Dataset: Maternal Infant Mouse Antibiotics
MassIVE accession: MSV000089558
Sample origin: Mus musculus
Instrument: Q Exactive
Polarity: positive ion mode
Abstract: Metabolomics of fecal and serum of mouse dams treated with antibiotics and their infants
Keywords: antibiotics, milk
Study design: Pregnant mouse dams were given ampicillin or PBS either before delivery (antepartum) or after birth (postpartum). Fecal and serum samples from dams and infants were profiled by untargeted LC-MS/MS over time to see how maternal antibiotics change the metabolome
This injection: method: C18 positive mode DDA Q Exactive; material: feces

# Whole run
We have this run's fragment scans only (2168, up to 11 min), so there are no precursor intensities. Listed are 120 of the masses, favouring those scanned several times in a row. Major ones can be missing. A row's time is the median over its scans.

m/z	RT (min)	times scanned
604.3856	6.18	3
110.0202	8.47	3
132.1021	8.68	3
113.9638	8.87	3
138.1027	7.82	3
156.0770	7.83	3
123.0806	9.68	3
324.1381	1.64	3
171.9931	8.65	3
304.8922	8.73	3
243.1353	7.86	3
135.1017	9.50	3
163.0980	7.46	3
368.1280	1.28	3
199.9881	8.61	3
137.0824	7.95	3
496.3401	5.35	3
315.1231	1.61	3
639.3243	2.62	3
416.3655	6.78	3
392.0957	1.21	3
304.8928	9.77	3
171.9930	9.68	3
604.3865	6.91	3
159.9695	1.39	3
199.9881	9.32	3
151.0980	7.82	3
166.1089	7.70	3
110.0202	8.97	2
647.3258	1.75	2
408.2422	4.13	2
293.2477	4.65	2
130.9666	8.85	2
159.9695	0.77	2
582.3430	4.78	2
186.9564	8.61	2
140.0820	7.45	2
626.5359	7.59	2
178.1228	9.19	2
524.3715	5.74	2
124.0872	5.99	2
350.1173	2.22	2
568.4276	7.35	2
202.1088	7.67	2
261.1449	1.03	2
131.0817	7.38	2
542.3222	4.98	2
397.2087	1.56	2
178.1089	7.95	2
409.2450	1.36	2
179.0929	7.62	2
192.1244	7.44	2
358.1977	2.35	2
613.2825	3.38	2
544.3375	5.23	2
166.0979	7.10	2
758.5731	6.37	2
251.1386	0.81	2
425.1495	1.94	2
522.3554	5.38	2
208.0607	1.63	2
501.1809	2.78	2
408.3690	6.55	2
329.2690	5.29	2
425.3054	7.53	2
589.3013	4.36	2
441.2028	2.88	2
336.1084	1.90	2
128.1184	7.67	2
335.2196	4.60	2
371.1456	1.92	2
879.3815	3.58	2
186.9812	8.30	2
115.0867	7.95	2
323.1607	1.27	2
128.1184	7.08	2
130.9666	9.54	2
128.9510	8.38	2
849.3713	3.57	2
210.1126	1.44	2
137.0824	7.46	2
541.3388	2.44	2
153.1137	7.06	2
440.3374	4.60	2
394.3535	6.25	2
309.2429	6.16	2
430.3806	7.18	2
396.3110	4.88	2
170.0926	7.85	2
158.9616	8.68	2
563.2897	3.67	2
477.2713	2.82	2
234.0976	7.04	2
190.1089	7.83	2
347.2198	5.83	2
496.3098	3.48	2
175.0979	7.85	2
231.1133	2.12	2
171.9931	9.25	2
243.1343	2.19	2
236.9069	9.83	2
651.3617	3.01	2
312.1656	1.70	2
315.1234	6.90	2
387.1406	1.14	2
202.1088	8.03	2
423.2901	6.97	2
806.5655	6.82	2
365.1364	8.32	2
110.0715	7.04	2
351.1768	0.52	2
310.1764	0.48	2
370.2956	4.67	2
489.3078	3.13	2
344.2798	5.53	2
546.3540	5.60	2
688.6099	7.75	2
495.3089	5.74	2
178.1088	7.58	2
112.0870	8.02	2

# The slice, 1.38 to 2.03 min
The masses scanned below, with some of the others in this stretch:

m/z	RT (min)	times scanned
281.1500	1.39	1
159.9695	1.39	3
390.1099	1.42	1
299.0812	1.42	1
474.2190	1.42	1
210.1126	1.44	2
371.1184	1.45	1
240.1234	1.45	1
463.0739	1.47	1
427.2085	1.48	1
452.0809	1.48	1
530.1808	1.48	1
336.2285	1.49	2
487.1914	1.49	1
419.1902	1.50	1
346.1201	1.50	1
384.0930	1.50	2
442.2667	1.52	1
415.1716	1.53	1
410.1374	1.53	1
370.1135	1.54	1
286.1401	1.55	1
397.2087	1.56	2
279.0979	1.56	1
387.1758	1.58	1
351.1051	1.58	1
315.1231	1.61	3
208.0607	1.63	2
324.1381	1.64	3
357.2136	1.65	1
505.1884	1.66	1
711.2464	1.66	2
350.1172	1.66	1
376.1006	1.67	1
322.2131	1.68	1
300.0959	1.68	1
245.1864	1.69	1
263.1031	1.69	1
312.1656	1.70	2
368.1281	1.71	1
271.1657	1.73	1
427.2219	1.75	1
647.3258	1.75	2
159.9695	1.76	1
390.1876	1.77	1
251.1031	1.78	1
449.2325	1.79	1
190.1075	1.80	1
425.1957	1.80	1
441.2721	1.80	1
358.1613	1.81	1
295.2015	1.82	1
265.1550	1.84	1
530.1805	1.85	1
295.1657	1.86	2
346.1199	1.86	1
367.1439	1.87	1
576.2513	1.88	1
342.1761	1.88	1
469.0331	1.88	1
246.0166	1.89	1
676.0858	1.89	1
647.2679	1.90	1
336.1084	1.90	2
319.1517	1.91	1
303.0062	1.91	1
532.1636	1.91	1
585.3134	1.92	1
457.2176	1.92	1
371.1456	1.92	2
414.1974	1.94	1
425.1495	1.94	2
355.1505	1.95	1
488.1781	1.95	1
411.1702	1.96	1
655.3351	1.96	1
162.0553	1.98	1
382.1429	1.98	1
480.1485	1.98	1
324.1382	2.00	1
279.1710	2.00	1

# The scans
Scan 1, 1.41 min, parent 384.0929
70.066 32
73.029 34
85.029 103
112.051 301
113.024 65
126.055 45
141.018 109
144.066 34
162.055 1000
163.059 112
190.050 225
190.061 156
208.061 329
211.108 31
Fragments: 208.061 C10H10NO4+, 190.050 C10H8NO3+, 162.055 C9H8NO2+, 141.018 C6H5O4+, 113.024 C5H5O3+, 85.029 C4H5O2+. Ion C16H18NO10+, likely [M+H]+ of C16H17NO10; structure open. Class: Organooxygen compounds.

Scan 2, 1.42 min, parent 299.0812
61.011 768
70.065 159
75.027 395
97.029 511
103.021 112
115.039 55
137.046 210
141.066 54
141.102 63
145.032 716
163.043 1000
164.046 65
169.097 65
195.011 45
Fragments: 163.043 C6H11O3S+, 61.011 C2H5S+. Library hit: 5'-Methylthioinosine; C11H14N4O4S; [M+H]+; CSCC1OC(n2cnc3c(=O)nc[nH]c32)C(O)C1O.

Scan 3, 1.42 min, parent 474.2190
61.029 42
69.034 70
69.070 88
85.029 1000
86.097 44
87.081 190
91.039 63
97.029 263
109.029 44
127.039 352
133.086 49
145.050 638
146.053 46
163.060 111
Assigned product ions: 163.060 C6H11O5+, 145.050 C6H9O4+, 127.039 C6H7O3+, 97.029 C5H5O2+, 87.081 C5H11O+, 85.029 C4H5O2+. Ion C18H36NO13+, likely [M+NH4]+ of C18H32O13; structure open.

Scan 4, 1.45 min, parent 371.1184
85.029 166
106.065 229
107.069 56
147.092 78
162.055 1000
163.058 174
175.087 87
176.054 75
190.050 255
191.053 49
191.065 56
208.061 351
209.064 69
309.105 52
Ion C16H20NO9+, likely [M+H]+ of C16H19NO9; structure open. What was isolated is the M+1 isotope of that ion.

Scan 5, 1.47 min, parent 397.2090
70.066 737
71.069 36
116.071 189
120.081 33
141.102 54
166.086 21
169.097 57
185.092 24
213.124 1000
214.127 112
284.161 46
Fragments: 213.124 C10H17N2O3+, 116.071 C5H10NO2+, 70.066 C4H8N+. Ion C18H29N4O6+, likely [M+H]+ of C18H28N4O6; structure open. Class: Polypeptides.
Chance of each structure for C18H28N4O6 [M+H]+: 13% CC(=O)NC(C)C(=O)NC(C)C(=O)N1CCCC1C(=O)N1CCCC1C(=O)O (in silico); 87% something else

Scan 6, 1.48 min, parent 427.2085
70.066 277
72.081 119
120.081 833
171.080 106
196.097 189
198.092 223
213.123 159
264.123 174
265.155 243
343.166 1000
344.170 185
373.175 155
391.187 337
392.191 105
Fragment formulas: 343.166 C19H23N2O4+, 120.081 C8H10N+. Ion C20H31N2O8+, likely [M+H]+ of C20H30N2O8; structure open.
Chance of each structure for C20H30N2O8 [M+H]+: 13% CC(C)C(NC(=O)C(Cc1ccccc1)NCC(=O)C(O)C(O)C(O)CO)C(=O)O (in silico); 87% something else

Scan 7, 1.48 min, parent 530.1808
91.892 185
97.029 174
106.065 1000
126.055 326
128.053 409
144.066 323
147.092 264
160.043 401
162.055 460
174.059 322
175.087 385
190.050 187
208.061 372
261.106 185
Best ion formula, uncertain: C22H32N3O10S+. The call may need more than this one scan.

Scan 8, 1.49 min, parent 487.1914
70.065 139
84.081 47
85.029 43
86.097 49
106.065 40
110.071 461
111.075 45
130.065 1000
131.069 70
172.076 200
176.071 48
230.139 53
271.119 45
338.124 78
Assigned product ions: 172.076 C11H10NO+, 130.065 C9H8N+, 70.065 C4H8N+. Ion C21H31N2O11+, likely [M+NH4]+ of C21H27NO11; structure open.

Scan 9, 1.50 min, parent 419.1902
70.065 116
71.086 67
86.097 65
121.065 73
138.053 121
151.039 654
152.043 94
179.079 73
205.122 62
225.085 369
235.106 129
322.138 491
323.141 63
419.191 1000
Appears at about the same time as scan 5, and the two masses fit one molecule, C18H28N4O6, as [M+H]+ there and [M+Na]+ here. That would make the ion C18H28N4NaO6+.

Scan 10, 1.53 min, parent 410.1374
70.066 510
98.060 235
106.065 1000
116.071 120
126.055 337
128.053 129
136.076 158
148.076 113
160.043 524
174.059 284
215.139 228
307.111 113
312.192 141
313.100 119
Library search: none. Ranked ion formulas (unconfirmed): C18H24N3O6S+, score 0.10. Low-mass fragments fit 136.076 C8H10NO+, 126.055 C6H8NO2+, 106.065 C7H8N+, 98.060 C5H8NO+, 70.066 C4H8N+.

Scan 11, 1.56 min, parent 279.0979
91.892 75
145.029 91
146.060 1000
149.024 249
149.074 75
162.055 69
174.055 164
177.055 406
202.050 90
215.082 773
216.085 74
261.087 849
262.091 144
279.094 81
Fragment formulas: 261.087 C13H13N2O4+, 215.082 C12H11N2O2+, 177.055 C10H9O3+, 174.055 C10H8NO2+, 149.024 C8H5O3+, 146.060 C9H8NO+. Ion C13H15N2O5+, likely [M+H]+ of C13H14N2O5; structure open.
Chance of each structure for C13H14N2O5 [M+H]+: 6% O=C(Cc1c[nH]c2cc(O)ccc12)NC(CO)C(=O)O (in silico); 4% O=C(Cc1c[nH]c2ccc(O)cc12)NC(CO)C(=O)O (in silico); 90% something else

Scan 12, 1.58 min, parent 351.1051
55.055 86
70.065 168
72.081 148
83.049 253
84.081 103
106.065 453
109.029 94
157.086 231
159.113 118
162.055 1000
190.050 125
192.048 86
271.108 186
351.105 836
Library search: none. Ranked ion formulas (unconfirmed): C13H23N2O5S2+, score 0.10. Low-mass fragments fit 157.086 C8H13O3+, 106.065 C7H8N+, 83.049 C5H7O+, 72.081 C4H10N+, 70.065 C4H8N+.

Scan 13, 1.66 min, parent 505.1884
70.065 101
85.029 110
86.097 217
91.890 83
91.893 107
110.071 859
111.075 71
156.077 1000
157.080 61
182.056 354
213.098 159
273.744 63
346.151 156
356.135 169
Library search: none. No formula scored well. Low-mass fragments fit 156.077 C6H10N3O2+, 110.071 C5H8N3+, 86.097 C5H12N+, 85.029 C4H5O2+, 70.065 C4H8N+.

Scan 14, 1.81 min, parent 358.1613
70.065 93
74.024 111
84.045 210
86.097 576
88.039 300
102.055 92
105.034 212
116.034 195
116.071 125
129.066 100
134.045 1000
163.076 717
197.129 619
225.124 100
Fragment formulas: 197.129 C10H17N2O2+, 163.076 C10H11O2+, 134.045 C4H8NO4+, 86.097 C5H12N+. Ion C15H24N3O7+, likely [M+H]+ of C15H23N3O7; structure open.
Chance of each structure: 16% CC(C)CC(NC(=O)C1CCC(=O)N1)C(=O)NC(CC(=O)O)C(=O)O as [M+H]+ (in silico); 4% Glu-Leu-Asp, CC(C)CC(NC(=O)C(N)CCC(=O)O)C(=O)NC(CC(=O)O)C(=O)O as [M+H-H2O]+; 80% something else

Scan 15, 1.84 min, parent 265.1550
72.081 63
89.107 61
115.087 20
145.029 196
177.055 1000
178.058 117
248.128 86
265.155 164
Fragment formulas: 177.055 C10H9O3+, 145.029 C9H5O2+. C14H20N2O3, seen as [M+H]+. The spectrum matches Feruloylputrescine, COc1cc(C=CC(=O)NCCCCN)ccc1O (MSI level 2).

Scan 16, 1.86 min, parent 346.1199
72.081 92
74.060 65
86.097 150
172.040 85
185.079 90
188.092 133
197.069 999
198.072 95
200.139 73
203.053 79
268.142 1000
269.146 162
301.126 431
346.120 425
[M+Na]+ of C15H21N3O3S; best candidate, uncertain: CC1(C)SC(CNC(=O)C(N)c2ccccc2)NC1C(=O)O. Another ion of the same compound would help confirm this.

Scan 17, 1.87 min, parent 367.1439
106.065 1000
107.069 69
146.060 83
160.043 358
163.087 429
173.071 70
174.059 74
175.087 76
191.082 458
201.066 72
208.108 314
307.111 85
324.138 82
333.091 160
Assigned product ions: 191.082 C10H11N2O2+, 163.087 C9H11N2O+, 160.043 C6H10NO2S+, 106.065 C7H8N+. Ion C16H23N4O4S+, likely [M+H]+ of C16H22N4O4S; structure open.
Chance of each structure: 19% Ampicillin, CC1(C)SC2C(NC(=O)C(N)c3ccccc3)C(=O)N2C1C(=O)O as [M+NH4]+; 7% CC1(C)SC(C(NC(=O)C(N)c2ccccc2)C(N)=O)NC1C(=O)O as [M+H]+ (in silico); 74% something else

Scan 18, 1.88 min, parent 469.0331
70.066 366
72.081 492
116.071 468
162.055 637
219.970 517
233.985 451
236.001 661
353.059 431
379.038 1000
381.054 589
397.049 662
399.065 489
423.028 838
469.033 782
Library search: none. No formula scored well. Mass differences fit CH2O2 to 423.028. Low-mass fragments fit 116.071 C5H10NO2+, 72.081 C4H10N+, 70.066 C4H8N+.

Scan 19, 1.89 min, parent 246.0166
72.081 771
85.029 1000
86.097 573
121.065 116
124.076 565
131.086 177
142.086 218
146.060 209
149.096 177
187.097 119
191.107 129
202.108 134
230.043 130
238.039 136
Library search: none. No formula scored well. Low-mass fragments fit 85.029 C4H5O2+.

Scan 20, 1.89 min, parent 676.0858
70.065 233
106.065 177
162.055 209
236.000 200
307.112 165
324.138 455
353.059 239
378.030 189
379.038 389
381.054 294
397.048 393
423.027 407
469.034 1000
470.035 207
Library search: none. No formula scored well. Low-mass fragments fit 106.065 C7H8N+, 70.065 C4H8N+.

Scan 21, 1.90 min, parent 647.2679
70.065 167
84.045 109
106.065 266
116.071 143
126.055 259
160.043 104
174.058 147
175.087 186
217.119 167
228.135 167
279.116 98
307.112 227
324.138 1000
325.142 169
Appears at about the same time as scan 16, and together they fit one molecule, C15H21N3O3S, as [M+Na]+ there and [2M+H]+ here. That would make the ion C30H43N6O6S2+.

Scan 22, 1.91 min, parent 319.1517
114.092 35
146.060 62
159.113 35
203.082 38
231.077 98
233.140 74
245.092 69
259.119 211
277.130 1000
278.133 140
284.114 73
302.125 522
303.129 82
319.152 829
Fragments: 302.125 C14H16N5O3+, 277.130 C13H17N4O3+, 259.119 C13H15N4O2+. Best ion formula, uncertain: C14H19N6O3+.

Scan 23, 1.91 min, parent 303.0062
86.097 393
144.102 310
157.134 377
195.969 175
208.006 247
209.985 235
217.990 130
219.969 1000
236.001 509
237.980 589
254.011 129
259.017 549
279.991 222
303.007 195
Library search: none. No formula scored well. Mass differences fit CO2 to 259.017. Low-mass fragments fit 86.097 C5H12N+.

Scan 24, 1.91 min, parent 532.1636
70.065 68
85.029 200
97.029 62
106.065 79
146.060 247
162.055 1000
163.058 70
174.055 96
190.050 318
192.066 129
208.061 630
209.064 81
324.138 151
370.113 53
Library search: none. No formula scored well. Low-mass fragments fit 106.065 C7H8N+, 97.029 C5H5O2+, 85.029 C4H5O2+, 70.065 C4H8N+.

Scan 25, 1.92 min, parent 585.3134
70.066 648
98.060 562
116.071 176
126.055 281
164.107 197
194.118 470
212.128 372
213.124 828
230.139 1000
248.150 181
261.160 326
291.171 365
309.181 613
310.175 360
Assigned ions: 230.139 C11H20NO4+, 213.124 C10H17N2O3+, 70.066 C4H8N+. Ion C27H45N4O10+, likely [M+H]+ of C27H44N4O10; structure open.
Chance of each structure for C27H44N4O10 [M+H]+: 12% CC(C)CC(NCC(=O)C(O)C(O)C(O)CO)C(=O)N1CCCC1C(=O)N1CCCC1C(=O)N1CCCC1C(=O)O (in silico); 5% CCC(C)C(NCC(=O)C(O)C(O)C(O)CO)C(=O)N1CCCC1C(=O)N1CCCC1C(=O)N1CCCC1C(=O)O (in silico); 83% something else

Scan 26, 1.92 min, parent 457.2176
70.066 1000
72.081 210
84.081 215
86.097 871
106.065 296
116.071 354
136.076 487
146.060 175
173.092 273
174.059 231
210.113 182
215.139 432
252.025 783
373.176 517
Ion C21H33N2O9+, likely [M+H]+ of C21H32N2O9; structure open. This scan alone may not settle the call.

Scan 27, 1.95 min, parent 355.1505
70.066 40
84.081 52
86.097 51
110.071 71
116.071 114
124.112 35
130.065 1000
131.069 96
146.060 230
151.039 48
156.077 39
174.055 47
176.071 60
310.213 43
Peaks explained: 176.071 C10H10NO2+, 146.060 C9H8NO+, 130.065 C9H8N+, 116.071 C5H10NO2+. Ion C16H23N2O7+, likely [M+NH4]+ of C16H19NO7; structure open.
Chance of each structure for C16H19NO7 [M+NH4]+: 35% 1-DL-(Indole-3-acetyl)-myo-inositol, O=C(Cc1c[nH]c2ccccc12)OC1C(O)C(O)C(O)C(O)C1O; 3% (2,3,4,5,6-pentahydroxycyclohexyl) 2-(1H-indol-2-yl)acetate, O=C(Cc1cc2ccccc2[nH]1)OC1C(O)C(O)C(O)C(O)C1O; 62% something else

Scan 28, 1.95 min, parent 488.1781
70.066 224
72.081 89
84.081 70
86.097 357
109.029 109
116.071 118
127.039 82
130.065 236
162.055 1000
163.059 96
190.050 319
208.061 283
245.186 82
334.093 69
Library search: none. No formula scored well. Low-mass fragments fit 130.065 C9H8N+, 116.071 C5H10NO2+, 109.029 C6H5O2+, 86.097 C5H12N+, 70.066 C4H8N+.

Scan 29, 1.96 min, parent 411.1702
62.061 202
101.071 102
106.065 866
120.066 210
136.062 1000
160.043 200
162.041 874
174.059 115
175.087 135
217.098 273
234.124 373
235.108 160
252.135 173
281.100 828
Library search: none. No formula scored well. Low-mass fragments fit 162.041 C6H4N5O+, 136.062 C5H6N5+, 120.066 C4H10NO3+, 106.065 C7H8N+, 62.061 C2H8NO+.

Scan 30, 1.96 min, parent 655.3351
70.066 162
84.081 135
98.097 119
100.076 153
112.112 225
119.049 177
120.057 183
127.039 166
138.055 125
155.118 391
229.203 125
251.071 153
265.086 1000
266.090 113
Ion C34H47N4O9+, likely [M+H]+ of C34H46N4O9; structure open. This scan alone may not settle the call.

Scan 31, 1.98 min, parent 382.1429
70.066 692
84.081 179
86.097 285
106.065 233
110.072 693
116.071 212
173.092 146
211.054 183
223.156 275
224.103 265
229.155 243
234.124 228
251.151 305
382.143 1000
Best ion formula, uncertain: C17H24N3O5S+. This scan alone may not settle the call.

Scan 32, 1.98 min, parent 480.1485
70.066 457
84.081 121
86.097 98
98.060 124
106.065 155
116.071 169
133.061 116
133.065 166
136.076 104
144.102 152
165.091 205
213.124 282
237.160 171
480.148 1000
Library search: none. No formula scored well. Low-mass fragments fit 144.102 C7H14NO2+, 116.071 C5H10NO2+, 106.065 C7H8N+, 98.060 C5H8NO+, 70.066 C4H8N+.

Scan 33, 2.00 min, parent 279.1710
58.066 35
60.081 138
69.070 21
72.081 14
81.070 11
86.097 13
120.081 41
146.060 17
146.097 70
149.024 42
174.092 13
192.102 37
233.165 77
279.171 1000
Fragment formulas: 233.165 C14H21N2O+, 60.081 C3H10N+. Ion C15H23N2O3+, likely [M]+ of C15H23N2O3; structure open.
Chance of each structure for C15H23N2O3 [M]+: 16% CC(C(=O)NC(Cc1ccccc1)C(=O)O)[N+](C)(C)C (in silico); 84% something else

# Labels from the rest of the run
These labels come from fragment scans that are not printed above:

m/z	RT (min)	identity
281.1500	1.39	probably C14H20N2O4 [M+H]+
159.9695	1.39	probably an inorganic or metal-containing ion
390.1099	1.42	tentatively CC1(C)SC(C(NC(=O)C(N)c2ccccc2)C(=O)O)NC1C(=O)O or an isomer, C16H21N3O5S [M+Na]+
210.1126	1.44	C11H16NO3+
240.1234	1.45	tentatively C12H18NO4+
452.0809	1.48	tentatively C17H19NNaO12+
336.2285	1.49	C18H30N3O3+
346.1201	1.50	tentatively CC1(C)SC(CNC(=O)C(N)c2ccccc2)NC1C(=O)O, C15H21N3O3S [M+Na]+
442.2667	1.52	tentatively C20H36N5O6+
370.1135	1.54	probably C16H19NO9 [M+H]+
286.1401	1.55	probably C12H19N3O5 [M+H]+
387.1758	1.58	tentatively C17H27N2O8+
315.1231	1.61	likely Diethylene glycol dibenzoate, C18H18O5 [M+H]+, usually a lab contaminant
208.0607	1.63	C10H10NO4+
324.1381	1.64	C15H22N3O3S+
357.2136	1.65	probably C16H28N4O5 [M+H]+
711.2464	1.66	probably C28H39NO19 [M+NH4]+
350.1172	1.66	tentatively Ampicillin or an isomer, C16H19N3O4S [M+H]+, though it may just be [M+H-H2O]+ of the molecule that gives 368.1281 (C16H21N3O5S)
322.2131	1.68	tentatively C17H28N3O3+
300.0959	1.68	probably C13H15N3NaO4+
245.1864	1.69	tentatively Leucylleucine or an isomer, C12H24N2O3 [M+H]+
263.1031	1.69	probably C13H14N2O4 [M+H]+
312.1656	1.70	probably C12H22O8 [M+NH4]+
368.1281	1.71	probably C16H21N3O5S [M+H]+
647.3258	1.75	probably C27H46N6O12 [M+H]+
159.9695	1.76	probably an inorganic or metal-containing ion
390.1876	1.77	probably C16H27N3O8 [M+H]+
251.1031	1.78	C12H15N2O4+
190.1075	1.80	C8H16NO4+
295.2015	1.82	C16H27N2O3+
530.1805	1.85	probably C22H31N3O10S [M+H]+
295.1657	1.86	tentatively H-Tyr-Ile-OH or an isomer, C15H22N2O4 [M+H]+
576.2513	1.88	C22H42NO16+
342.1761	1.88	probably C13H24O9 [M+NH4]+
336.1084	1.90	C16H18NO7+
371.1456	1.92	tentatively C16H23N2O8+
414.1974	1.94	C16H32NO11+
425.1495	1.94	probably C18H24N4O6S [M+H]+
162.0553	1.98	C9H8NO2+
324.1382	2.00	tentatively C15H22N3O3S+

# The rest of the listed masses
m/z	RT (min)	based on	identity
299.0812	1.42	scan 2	putatively 5'-Methylthioinosine, C11H14N4O4S [M+H]+
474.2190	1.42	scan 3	probably C18H32O13 [M+NH4]+
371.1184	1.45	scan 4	perhaps an isotope peak of C16H20NO9+
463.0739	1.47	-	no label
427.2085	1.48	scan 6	probably C20H30N2O8 [M+H]+
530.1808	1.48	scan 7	tentatively C22H32N3O10S+
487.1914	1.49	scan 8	probably C21H27NO11 [M+NH4]+
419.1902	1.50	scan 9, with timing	probably [M+Na]+ of the molecule that gives 397.2087 (C18H28N4O6)
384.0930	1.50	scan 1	probably C16H17NO10 [M+H]+
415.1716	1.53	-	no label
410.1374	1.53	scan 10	no label
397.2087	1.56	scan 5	probably C18H28N4O6 [M+H]+
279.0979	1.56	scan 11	probably C13H14N2O5 [M+H]+
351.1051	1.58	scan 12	no label
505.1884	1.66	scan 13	no label
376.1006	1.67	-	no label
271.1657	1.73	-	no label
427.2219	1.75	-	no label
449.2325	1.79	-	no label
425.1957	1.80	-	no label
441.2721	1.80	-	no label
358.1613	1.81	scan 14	probably C15H23N3O7 [M+H]+
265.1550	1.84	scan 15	putatively Feruloylputrescine, C14H20N2O3 [M+H]+
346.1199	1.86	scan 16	tentatively CC1(C)SC(CNC(=O)C(N)c2ccccc2)NC1C(=O)O, C15H21N3O3S [M+Na]+
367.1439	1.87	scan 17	probably C16H22N4O4S [M+H]+
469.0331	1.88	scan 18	no label
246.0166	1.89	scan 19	no label
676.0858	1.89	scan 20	no label
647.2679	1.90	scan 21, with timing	probably [2M+H]+ of the molecule that gives 346.1199 (tentatively CC1(C)SC(CNC(=O)C(N)c2ccccc2)NC1C(=O)O)
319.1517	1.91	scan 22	tentatively C14H19N6O3+
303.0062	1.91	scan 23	no label
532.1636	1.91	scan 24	no label
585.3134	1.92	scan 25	probably C27H44N4O10 [M+H]+
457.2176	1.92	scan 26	probably C21H32N2O9 [M+H]+
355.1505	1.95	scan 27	probably C16H19NO7 [M+NH4]+
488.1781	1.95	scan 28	no label
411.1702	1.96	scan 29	no label
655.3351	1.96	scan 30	probably C34H46N4O9 [M+H]+
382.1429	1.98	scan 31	tentatively C17H24N3O5S+
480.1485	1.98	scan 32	no label
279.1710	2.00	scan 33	probably C15H23N2O3 [M]+

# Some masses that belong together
- At 1.56 min, 2 masses probably come from one molecule, C18H28N4O6: 397.2087 [M+H]+ and 419.1902 [M+Na]+.
- At 1.86 min, 2 masses probably come from one molecule, tentatively CC1(C)SC(CNC(=O)C(N)c2ccccc2)NC1C(=O)O (C15H21N3O3S): 346.1199 [M+Na]+ and 647.2679 [2M+H]+.